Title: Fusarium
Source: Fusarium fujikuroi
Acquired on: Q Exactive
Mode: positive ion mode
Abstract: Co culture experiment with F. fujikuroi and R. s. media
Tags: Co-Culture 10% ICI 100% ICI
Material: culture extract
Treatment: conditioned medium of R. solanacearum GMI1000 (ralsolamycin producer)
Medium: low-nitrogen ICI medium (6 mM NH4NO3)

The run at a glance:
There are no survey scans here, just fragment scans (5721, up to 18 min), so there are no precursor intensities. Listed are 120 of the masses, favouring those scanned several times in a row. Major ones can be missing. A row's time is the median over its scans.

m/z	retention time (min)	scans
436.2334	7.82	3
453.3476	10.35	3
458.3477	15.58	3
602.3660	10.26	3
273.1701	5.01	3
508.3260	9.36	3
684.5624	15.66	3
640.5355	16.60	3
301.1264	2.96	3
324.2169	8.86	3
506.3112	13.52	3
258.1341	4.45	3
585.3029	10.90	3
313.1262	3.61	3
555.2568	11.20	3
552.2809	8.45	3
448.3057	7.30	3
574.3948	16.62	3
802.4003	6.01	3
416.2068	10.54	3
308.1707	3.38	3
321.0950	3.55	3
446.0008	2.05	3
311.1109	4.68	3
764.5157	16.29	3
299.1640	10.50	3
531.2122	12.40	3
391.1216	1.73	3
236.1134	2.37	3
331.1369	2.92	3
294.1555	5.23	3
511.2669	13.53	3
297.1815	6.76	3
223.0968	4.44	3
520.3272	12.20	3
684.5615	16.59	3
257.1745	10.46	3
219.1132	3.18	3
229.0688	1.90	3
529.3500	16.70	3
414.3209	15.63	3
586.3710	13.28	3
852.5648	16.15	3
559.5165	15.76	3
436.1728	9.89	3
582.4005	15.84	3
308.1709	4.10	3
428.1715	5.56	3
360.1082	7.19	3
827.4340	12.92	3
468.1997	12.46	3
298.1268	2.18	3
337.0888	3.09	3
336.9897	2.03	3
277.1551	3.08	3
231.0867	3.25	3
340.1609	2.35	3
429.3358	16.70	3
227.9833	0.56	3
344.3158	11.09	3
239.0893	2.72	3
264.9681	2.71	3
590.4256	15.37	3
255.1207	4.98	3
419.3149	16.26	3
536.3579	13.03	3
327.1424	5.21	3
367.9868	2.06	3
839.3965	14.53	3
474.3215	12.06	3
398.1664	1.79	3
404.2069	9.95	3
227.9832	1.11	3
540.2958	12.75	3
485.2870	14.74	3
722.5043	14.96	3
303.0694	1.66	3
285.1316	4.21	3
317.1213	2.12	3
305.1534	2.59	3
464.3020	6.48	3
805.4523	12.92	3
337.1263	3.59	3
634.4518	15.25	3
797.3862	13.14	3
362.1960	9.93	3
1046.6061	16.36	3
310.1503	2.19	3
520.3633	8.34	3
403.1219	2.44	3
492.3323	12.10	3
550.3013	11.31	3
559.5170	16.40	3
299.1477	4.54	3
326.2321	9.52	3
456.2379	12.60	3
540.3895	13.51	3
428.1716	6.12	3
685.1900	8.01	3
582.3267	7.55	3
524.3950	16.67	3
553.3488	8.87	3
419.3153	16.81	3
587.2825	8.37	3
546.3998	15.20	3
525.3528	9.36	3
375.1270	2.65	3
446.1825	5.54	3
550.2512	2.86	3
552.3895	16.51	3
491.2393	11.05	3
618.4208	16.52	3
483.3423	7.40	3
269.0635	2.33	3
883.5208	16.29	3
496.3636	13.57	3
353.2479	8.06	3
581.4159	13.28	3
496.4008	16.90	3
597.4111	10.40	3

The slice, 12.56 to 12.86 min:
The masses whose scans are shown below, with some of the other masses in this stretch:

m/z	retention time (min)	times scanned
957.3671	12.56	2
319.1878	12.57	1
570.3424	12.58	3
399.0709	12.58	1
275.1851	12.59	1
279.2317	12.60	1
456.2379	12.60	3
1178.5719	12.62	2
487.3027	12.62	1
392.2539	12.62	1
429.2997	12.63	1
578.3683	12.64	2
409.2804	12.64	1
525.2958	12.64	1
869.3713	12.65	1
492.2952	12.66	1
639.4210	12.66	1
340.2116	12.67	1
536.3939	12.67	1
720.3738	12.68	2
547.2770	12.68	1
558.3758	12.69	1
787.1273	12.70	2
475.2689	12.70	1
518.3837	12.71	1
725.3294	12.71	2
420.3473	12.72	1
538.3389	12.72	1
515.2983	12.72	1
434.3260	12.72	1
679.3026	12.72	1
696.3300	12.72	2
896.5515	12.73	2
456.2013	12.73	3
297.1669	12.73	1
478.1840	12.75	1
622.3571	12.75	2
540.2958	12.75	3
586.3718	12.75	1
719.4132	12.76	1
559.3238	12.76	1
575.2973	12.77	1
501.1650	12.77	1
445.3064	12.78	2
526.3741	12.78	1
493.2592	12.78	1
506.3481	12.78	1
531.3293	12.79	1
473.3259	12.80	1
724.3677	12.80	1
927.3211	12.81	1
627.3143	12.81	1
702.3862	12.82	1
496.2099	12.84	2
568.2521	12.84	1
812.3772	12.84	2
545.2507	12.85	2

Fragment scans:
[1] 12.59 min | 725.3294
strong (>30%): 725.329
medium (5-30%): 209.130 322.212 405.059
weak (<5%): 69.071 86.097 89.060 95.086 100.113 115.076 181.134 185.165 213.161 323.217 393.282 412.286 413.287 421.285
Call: By mass alone: 115.076 C6H11O2+, 100.113 C6H14N+, 95.086 C7H11+, 89.060 C4H9O2+, 86.097 C5H12N+. No confident formula. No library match.

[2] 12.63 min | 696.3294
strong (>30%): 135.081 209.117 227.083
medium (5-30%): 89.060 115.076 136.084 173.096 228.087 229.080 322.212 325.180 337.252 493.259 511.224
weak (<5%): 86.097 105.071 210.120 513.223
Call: Likely formula C39H47ClO8 ([M+NH4]+, ion C39H51ClNO8+). Confidence 0.90. Class: Benzene and substituted derivatives.
Chance of each structure for C39H47ClO8 [M+NH4]+: CC(C)(c1ccc(OCC(O)CO)cc1)c1ccc(OCC(O)COc2ccc(C(C)(C)c3ccc(OCC(O)CCl)cc3)cc2)cc1 (in silico) 0.21 | something else 0.79
Annotated peaks: 511.224 = C30H36ClO5+ | 325.180 = C21H25O3+ | 227.083 = C12H16ClO2+ | 173.096 = C12H13O+ | 135.081 = C9H11O+ | 115.076 = C6H11O2+

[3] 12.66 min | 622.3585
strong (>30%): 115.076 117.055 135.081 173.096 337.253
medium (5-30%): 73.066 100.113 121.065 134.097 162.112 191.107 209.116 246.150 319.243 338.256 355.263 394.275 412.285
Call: Formula candidates: C33H52NO10+ 0.58. If C33H52NO10+: assigned ions: 412.285 C26H38NO3+, 394.275 C26H36NO2+, 355.263 C24H35O2+, 337.253 C24H33O+, 319.243 C24H31+, 246.150 C15H20NO2+, 191.107 C12H15O2+, 173.096 C12H13O+, 162.112 C7H16NO3+, 135.081 C9H11O+, 121.065 C8H9O+, 117.055 C5H9O3+, 115.076 C6H11O2+, 73.066 C4H9O+. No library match.

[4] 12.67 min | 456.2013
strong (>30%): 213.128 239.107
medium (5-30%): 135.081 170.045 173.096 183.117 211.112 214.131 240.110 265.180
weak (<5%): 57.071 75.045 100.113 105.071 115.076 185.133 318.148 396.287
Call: Tentative composition C25H30NO7+. Confidence 0.53.
Annotated peaks: 318.148 = C21H20NO2+ | 265.180 = C16H25O3+ | 239.107 = C16H15O2+ | 213.128 = C15H17O+ | 211.112 = C15H15O+ | 185.133 = C14H17+ | 183.117 = C14H15+ | 173.096 = C12H13O+ | 170.045 = C7H8NO4+ | 135.081 = C9H11O+ | 115.076 = C6H11O2+

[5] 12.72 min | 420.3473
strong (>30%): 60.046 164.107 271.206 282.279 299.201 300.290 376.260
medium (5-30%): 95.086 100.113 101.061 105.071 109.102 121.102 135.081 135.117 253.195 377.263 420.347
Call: By mass alone: 135.117 C10H15+, 135.081 C9H11O+, 121.102 C9H13+, 109.102 C8H13+, 105.071 C8H9+, 101.061 C5H9O2+, 100.113 C6H14N+, 95.086 C7H11+. No confident formula. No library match.

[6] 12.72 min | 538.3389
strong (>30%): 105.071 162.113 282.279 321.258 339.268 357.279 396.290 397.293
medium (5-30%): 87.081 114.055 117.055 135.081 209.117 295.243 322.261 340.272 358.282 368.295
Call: By mass alone: 135.081 C9H11O+, 117.055 C5H9O3+, 114.055 C5H8NO2+, 105.071 C8H9+, 87.081 C5H11O+. No confident formula. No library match.

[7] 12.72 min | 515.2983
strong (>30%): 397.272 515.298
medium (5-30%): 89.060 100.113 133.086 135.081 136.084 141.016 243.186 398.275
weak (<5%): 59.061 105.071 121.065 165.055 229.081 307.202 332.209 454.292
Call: Likely formula C28H44O7 ([M+Na]+, ion C28H44NaO7+). Confidence 0.98.
Chance of each structure for C28H44O7 [M+Na]+: CC(CCC(=O)O)C1CCC2C3C(O)CC4CC(OC(=O)CCC(=O)O)CCC4(C)C3CCC12C 0.18 | CC(CCC(=O)O)C1CCC2C3CCC4CC(OC(=O)CCC(=O)O)CCC4(C)C3CC(O)C12C 0.10 | something else 0.72
Annotated peaks: 515.298 = C28H44NaO7+ precursor | 397.272 = C24H38NaO3+ | 141.016 = C4H6NaO4+ | 135.081 = C9H11O+ | 121.065 = C8H9O+

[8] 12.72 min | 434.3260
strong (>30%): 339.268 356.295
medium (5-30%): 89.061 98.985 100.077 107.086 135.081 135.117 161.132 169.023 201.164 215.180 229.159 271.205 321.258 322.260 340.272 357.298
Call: Ion formula C26H44NO4+; adduct and structure open. Confidence 0.91.
Annotated peaks: 356.295 = C24H38NO+ (loss of C2H6O3) | 339.268 = C24H35O+ | 321.258 = C24H33+ | 271.205 = C19H27O+ | 229.159 = C16H21O+ | 215.180 = C16H23+ | 201.164 = C15H21+ | 161.132 = C12H17+ | 135.117 = C10H15+ | 135.081 = C9H11O+ | 107.086 = C8H11+

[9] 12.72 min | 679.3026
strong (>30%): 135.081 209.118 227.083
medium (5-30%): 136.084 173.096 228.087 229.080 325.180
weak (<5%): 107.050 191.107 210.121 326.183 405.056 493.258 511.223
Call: Comes out with scan 2, and the two masses fit one molecule, C39H47ClO8, as [M+NH4]+ there and [M+H]+ here. That would make the ion C39H48ClO8+.
Chance of each structure for C39H47ClO8 [M+H]+: CC(C)(c1ccc(OCC(O)CO)cc1)c1ccc(OCC(O)COc2ccc(C(C)(C)c3ccc(OCC(O)CCl)cc3)cc2)cc1 (in silico) 0.22 | something else 0.78
Annotated peaks: 227.083 = C12H16ClO2+ | 209.118 = C12H17O3+ | 173.096 = C12H13O+ | 135.081 = C9H11O+

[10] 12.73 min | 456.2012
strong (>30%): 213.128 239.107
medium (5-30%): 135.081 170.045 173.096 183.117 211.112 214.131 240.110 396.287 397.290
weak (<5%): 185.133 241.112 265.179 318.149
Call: Tentative composition C25H30NO7+. Confidence 0.53.
Annotated peaks: 239.107 = C16H15O2+ | 213.128 = C15H17O+ | 211.112 = C15H15O+ | 185.133 = C14H17+ | 183.117 = C14H15+ | 173.096 = C12H13O+ | 170.045 = C7H8NO4+ | 135.081 = C9H11O+

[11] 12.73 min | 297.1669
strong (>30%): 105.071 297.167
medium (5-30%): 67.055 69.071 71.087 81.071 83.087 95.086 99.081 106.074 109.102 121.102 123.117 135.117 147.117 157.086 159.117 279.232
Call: Likely formula C14H26O5 ([M+Na]+, ion C14H26NaO5+). Another ion of the same compound would help confirm this. Confidence 0.89.
Annotated peaks: 297.167 = C14H26NaO5+ precursor | 159.117 = C12H15+ | 157.086 = C8H13O3+ | 147.117 = C11H15+ | 135.117 = C10H15+ | 123.117 = C9H15+ | 121.102 = C9H13+ | 109.102 = C8H13+ | 105.071 = C8H9+ | 99.081 = C6H11O+ | 95.086 = C7H11+ | 83.087 = C6H11+ | 81.071 = C6H9+ | 71.087 = C5H11+ | 69.071 = C5H9+ | 67.055 = C5H7+

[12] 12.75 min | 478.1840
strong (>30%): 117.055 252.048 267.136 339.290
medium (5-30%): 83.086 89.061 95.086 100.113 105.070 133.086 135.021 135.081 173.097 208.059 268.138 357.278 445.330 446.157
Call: By mass alone: 133.086 C6H13O3+, 117.055 C5H9O3+, 105.070 C8H9+, 100.113 C6H14N+, 95.086 C7H11+, 89.061 C4H9O2+, 83.086 C6H11+. No confident formula. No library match.

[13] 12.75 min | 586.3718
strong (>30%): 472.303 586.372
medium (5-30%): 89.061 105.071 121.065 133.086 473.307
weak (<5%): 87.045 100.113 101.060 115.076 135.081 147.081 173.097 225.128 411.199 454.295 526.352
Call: Tentative composition C32H53NNaO7+. Another ion of the same compound would help confirm this. Confidence 0.63.
Annotated peaks: 586.372 = C32H53NNaO7+ precursor | 526.352 = C30H49NNaO5+ (loss of C2H4O2) | 472.303 = C26H43NNaO5+ | 454.295 = C26H41NNaO4+ | 225.128 = C16H17O+ | 173.097 = C12H13O+ | 147.081 = C10H11O+ | 135.081 = C9H11O+ | 121.065 = C8H9O+ | 115.076 = C6H11O2+ | 105.071 = C8H9+ | 101.060 = C5H9O2+ | 100.113 = C6H14N+ | 87.045 = C4H7O2+

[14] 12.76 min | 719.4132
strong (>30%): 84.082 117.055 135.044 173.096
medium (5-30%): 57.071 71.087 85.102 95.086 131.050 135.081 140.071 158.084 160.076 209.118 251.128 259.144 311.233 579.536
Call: Tentative composition C39H55N6O7+. Confidence 0.54.
Annotated peaks: 259.144 = C15H19N2O2+ | 251.128 = C14H19O4+ | 209.118 = C12H17O3+ | 173.096 = C12H13O+ | 160.076 = C10H10NO+ | 158.084 = C10H10N2+• | 140.071 = C7H10NO2+ | 135.081 = C9H11O+ | 135.044 = C8H7O2+ | 131.050 = C9H7O+ | 117.055 = C5H9O3+ | 95.086 = C7H11+ | 85.102 = C6H13+ | 84.082 = C5H10N+ | 71.087 = C5H11+ | 57.071 = C4H9+

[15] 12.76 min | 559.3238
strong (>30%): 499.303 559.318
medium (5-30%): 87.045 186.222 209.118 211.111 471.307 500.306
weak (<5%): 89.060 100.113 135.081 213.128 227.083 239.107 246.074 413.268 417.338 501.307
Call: Neutral losses: C2H4O2 to 499.303. By mass alone: 135.081 C9H11O+, 87.045 C4H7O2+. No confident formula. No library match.

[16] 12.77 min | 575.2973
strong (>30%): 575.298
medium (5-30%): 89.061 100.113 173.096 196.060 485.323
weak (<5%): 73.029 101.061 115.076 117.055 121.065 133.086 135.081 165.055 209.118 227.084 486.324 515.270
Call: Tentative composition C30H48KO8+. Another ion of the same compound would help confirm this. Confidence 0.71.
Annotated peaks: 575.298 = C30H48KO8+ precursor | 227.084 = C13H16KO+ | 209.118 = C12H17O3+ | 173.096 = C12H13O+ | 165.055 = C9H9O3+ | 135.081 = C9H11O+ | 121.065 = C8H9O+ | 117.055 = C5H9O3+ | 115.076 = C6H11O2+ | 101.061 = C5H9O2+ | 73.029 = C3H5O2+

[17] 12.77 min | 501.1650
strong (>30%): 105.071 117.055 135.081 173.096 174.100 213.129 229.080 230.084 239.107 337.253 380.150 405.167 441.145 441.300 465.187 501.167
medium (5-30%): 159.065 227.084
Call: Tentatively CC(=O)OCC(COc1ccc(C(C)(C)c2ccc(OCC(O)CCl)cc2)cc1)OC(C)=O or a related isomer (C25H31ClO7, [M+Na]+). Confidence 0.52. Class: Benzene and substituted derivatives. Another ion of the same compound would help confirm this.
Annotated peaks: 501.167 = C25H31ClNaO7+ precursor | 441.145 = C23H27ClNaO5+ (loss of C2H4O2) | 239.107 = C16H15O2+ | 213.129 = C15H17O+ | 173.096 = C12H13O+ | 159.065 = C7H11O4+ | 135.081 = C9H11O+ | 117.055 = C5H9O3+ | 105.071 = C8H9+

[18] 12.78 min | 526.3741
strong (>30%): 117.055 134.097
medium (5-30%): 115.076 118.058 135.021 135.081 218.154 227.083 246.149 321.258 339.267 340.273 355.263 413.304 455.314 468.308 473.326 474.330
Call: Ion formula C29H52NO7+; adduct and structure open. Confidence 0.95.
Annotated peaks: 473.326 = C29H45O5+ (loss of 2 H2O + NH3) | 468.308 = C26H44O7+• | 413.304 = C27H41O3+ | 246.149 = C15H20NO2+ | 218.154 = C14H20NO+ | 135.081 = C9H11O+ | 117.055 = C5H9O3+ | 115.076 = C6H11O2+

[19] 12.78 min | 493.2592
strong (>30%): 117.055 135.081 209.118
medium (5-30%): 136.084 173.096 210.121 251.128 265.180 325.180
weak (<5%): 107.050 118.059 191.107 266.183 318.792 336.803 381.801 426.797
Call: Likely formula C30H36O6 ([M+H]+, ion C30H37O6+). Confidence 0.87.
Chance of each structure for C30H36O6 [M+H]+: C=C(C)c1ccc(OCC(O)COc2ccc(C(C)(C)c3ccc(OCC(O)CO)cc3)cc2)cc1 (in silico) 0.18 | something else 0.82
Annotated peaks: 325.180 = C21H25O3+ | 265.180 = C16H25O3+ | 251.128 = C14H19O4+ | 209.118 = C12H17O3+ | 191.107 = C12H15O2+ | 173.096 = C12H13O+ | 135.081 = C9H11O+ | 117.055 = C5H9O3+

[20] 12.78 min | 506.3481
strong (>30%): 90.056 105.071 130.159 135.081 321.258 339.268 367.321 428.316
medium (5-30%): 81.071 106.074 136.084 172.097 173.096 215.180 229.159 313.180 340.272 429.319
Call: Likely formula C29H47NO6 ([M+H]+, ion C29H48NO6+). Confidence 0.95.
Annotated peaks: 428.316 = C27H42NO3+ (loss of C2H6O3) | 367.321 = C23H43O3+ | 339.268 = C24H35O+ | 229.159 = C16H21O+ | 215.180 = C16H23+ | 173.096 = C12H13O+ | 172.097 = C8H14NO3+ | 135.081 = C9H11O+ | 130.159 = C8H20N+ | 105.071 = C8H9+ | 90.056 = C3H8NO2+ | 81.071 = C6H9+

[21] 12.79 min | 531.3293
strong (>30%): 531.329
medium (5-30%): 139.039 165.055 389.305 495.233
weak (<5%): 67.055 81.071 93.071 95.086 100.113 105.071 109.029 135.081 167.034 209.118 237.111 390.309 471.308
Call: Likely formula C29H48O7 ([M+Na]+, ion C29H48NaO7+). Confidence 0.75.
Annotated peaks: 531.329 = C29H48NaO7+ precursor | 471.308 = C27H44NaO5+ (loss of C2H4O2) | 237.111 = C11H18NaO4+ | 209.118 = C12H17O3+ | 167.034 = C8H7O4+ | 165.055 = C9H9O3+ | 139.039 = C7H7O3+ | 135.081 = C9H11O+ | 109.029 = C6H5O2+ | 105.071 = C8H9+ | 95.086 = C7H11+ | 93.071 = C7H9+ | 81.071 = C6H9+ | 67.055 = C5H7+

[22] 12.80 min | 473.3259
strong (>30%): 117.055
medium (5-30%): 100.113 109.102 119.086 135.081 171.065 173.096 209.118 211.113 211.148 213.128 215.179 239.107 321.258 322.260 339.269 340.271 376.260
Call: By mass alone: 135.081 C9H11O+, 119.086 C9H11+, 117.055 C5H9O3+, 109.102 C8H13+, 100.113 C6H14N+. No confident formula. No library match.

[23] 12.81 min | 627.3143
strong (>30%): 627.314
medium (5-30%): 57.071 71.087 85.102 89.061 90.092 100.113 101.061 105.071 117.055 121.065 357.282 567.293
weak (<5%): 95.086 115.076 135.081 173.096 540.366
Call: By mass alone: 135.081 C9H11O+, 121.065 C8H9O+, 117.055 C5H9O3+, 115.076 C6H11O2+, 105.071 C8H9+, 101.061 C5H9O2+, 100.113 C6H14N+, 95.086 C7H11+, 90.092 C4H12NO+, 89.061 C4H9O2+, 85.102 C6H13+. Commonly read as 89.061 (polyethylene glycol unit), though other structures fit. No confident formula. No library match.

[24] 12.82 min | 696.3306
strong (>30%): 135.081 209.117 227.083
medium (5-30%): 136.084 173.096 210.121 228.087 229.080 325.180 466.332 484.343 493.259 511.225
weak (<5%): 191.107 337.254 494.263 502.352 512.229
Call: Likely formula C39H47ClO8 ([M+NH4]+, ion C39H51ClNO8+). Confidence 0.90.
Chance of each structure for C39H47ClO8 [M+NH4]+: CC(C)(c1ccc(OCC(O)CO)cc1)c1ccc(OCC(O)COc2ccc(C(C)(C)c3ccc(OCC(O)CCl)cc3)cc2)cc1 (in silico) 0.21 | something else 0.79
Annotated peaks: 511.225 = C30H36ClO5+ | 484.343 = C30H46NO4+ | 466.332 = C30H44NO3+ | 227.083 = C12H16ClO2+ | 209.117 = C12H17O3+ | 173.096 = C12H13O+ | 135.081 = C9H11O+

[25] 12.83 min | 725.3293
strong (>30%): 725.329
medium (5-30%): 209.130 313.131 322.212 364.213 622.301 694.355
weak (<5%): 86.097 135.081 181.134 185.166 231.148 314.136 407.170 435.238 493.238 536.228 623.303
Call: Level 4: C36H44F3N8O3P | [M+H]+.
Annotated peaks: 725.329 = C36H45F3N8O3P+ precursor | 86.097 = C5H12N+

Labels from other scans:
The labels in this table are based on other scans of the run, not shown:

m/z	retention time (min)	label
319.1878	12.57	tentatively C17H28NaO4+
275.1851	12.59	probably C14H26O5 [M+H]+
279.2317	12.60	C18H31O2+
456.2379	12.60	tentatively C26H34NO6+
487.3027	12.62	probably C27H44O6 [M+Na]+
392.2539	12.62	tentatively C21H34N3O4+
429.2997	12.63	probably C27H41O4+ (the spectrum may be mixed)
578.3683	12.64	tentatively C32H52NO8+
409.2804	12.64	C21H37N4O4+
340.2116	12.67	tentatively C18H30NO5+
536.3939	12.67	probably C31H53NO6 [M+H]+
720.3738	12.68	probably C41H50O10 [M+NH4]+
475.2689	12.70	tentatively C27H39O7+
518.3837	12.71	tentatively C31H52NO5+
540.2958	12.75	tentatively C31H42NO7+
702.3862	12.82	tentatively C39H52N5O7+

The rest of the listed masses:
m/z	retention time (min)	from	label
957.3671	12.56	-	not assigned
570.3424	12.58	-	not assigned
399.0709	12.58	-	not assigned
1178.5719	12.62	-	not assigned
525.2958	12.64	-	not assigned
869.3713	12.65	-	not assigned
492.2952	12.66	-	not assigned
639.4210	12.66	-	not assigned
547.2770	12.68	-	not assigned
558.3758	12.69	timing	probably [M+Na]+ of the molecule that gives 536.3939 (C31H53NO6)
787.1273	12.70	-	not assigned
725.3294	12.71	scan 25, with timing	probably C36H44F3N8O3P [M+H]+, though it may just be [M+Na]+ of the molecule that gives 720.3738 (C41H50O10)
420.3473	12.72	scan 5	not assigned
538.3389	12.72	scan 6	not assigned
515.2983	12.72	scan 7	probably C28H44O7 [M+Na]+
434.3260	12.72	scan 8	C26H44NO4+
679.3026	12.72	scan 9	probably C39H47ClO8 [M+H]+
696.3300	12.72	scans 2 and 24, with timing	probably [M+NH4]+ of the molecule that gives 679.3026 (C39H47ClO8)
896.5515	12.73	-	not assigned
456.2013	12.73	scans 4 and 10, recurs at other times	tentatively C25H30NO7+ (perhaps background, or a peak's tail)
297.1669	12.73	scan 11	probably C14H26O5 [M+Na]+
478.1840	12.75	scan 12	not assigned
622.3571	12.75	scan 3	not assigned
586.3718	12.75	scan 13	tentatively C32H53NNaO7+
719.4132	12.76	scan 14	tentatively C39H55N6O7+
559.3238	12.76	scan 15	not assigned
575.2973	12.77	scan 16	tentatively C30H48KO8+
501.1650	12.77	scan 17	tentatively CC(=O)OCC(COc1ccc(C(C)(C)c2ccc(OCC(O)CCl)cc2)cc1)OC(C)=O or an isomer, C25H31ClO7 [M+Na]+
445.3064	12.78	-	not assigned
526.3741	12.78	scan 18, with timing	probably [M+NH4]+ of the molecule that gives 531.3293 (C29H48O7)
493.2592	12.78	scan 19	probably C30H36O6 [M+H]+
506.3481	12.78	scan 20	probably C29H47NO6 [M+H]+
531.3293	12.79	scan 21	probably C29H48O7 [M+Na]+
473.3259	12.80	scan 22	not assigned
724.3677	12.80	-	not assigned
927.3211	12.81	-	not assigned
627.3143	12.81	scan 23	not assigned
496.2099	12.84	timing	probably [M+NH4]+ of the molecule that gives 501.1650 (C25H31ClO7)
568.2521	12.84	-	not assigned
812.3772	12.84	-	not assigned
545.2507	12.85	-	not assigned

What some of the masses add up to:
- At 12.67 min, 2 masses probably come from one molecule, C31H53NO6: 536.3939 [M+H]+ and 558.3758 [M+Na]+.
- At 12.72 min, 2 masses probably come from one molecule, C39H47ClO8: 679.3026 [M+H]+ and 696.3300 [M+NH4]+.
- At 12.77 min, 2 masses probably come from one molecule, tentatively CC(=O)OCC(COc1ccc(C(C)(C)c2ccc(OCC(O)CCl)cc2)cc1)OC(C)=O or an isomer (C25H31ClO7): 501.1650 [M+Na]+ and 496.2099 [M+NH4]+.
- At 12.79 min, 2 masses probably come from one molecule, C29H48O7: 531.3293 [M+Na]+ and 526.3741 [M+NH4]+.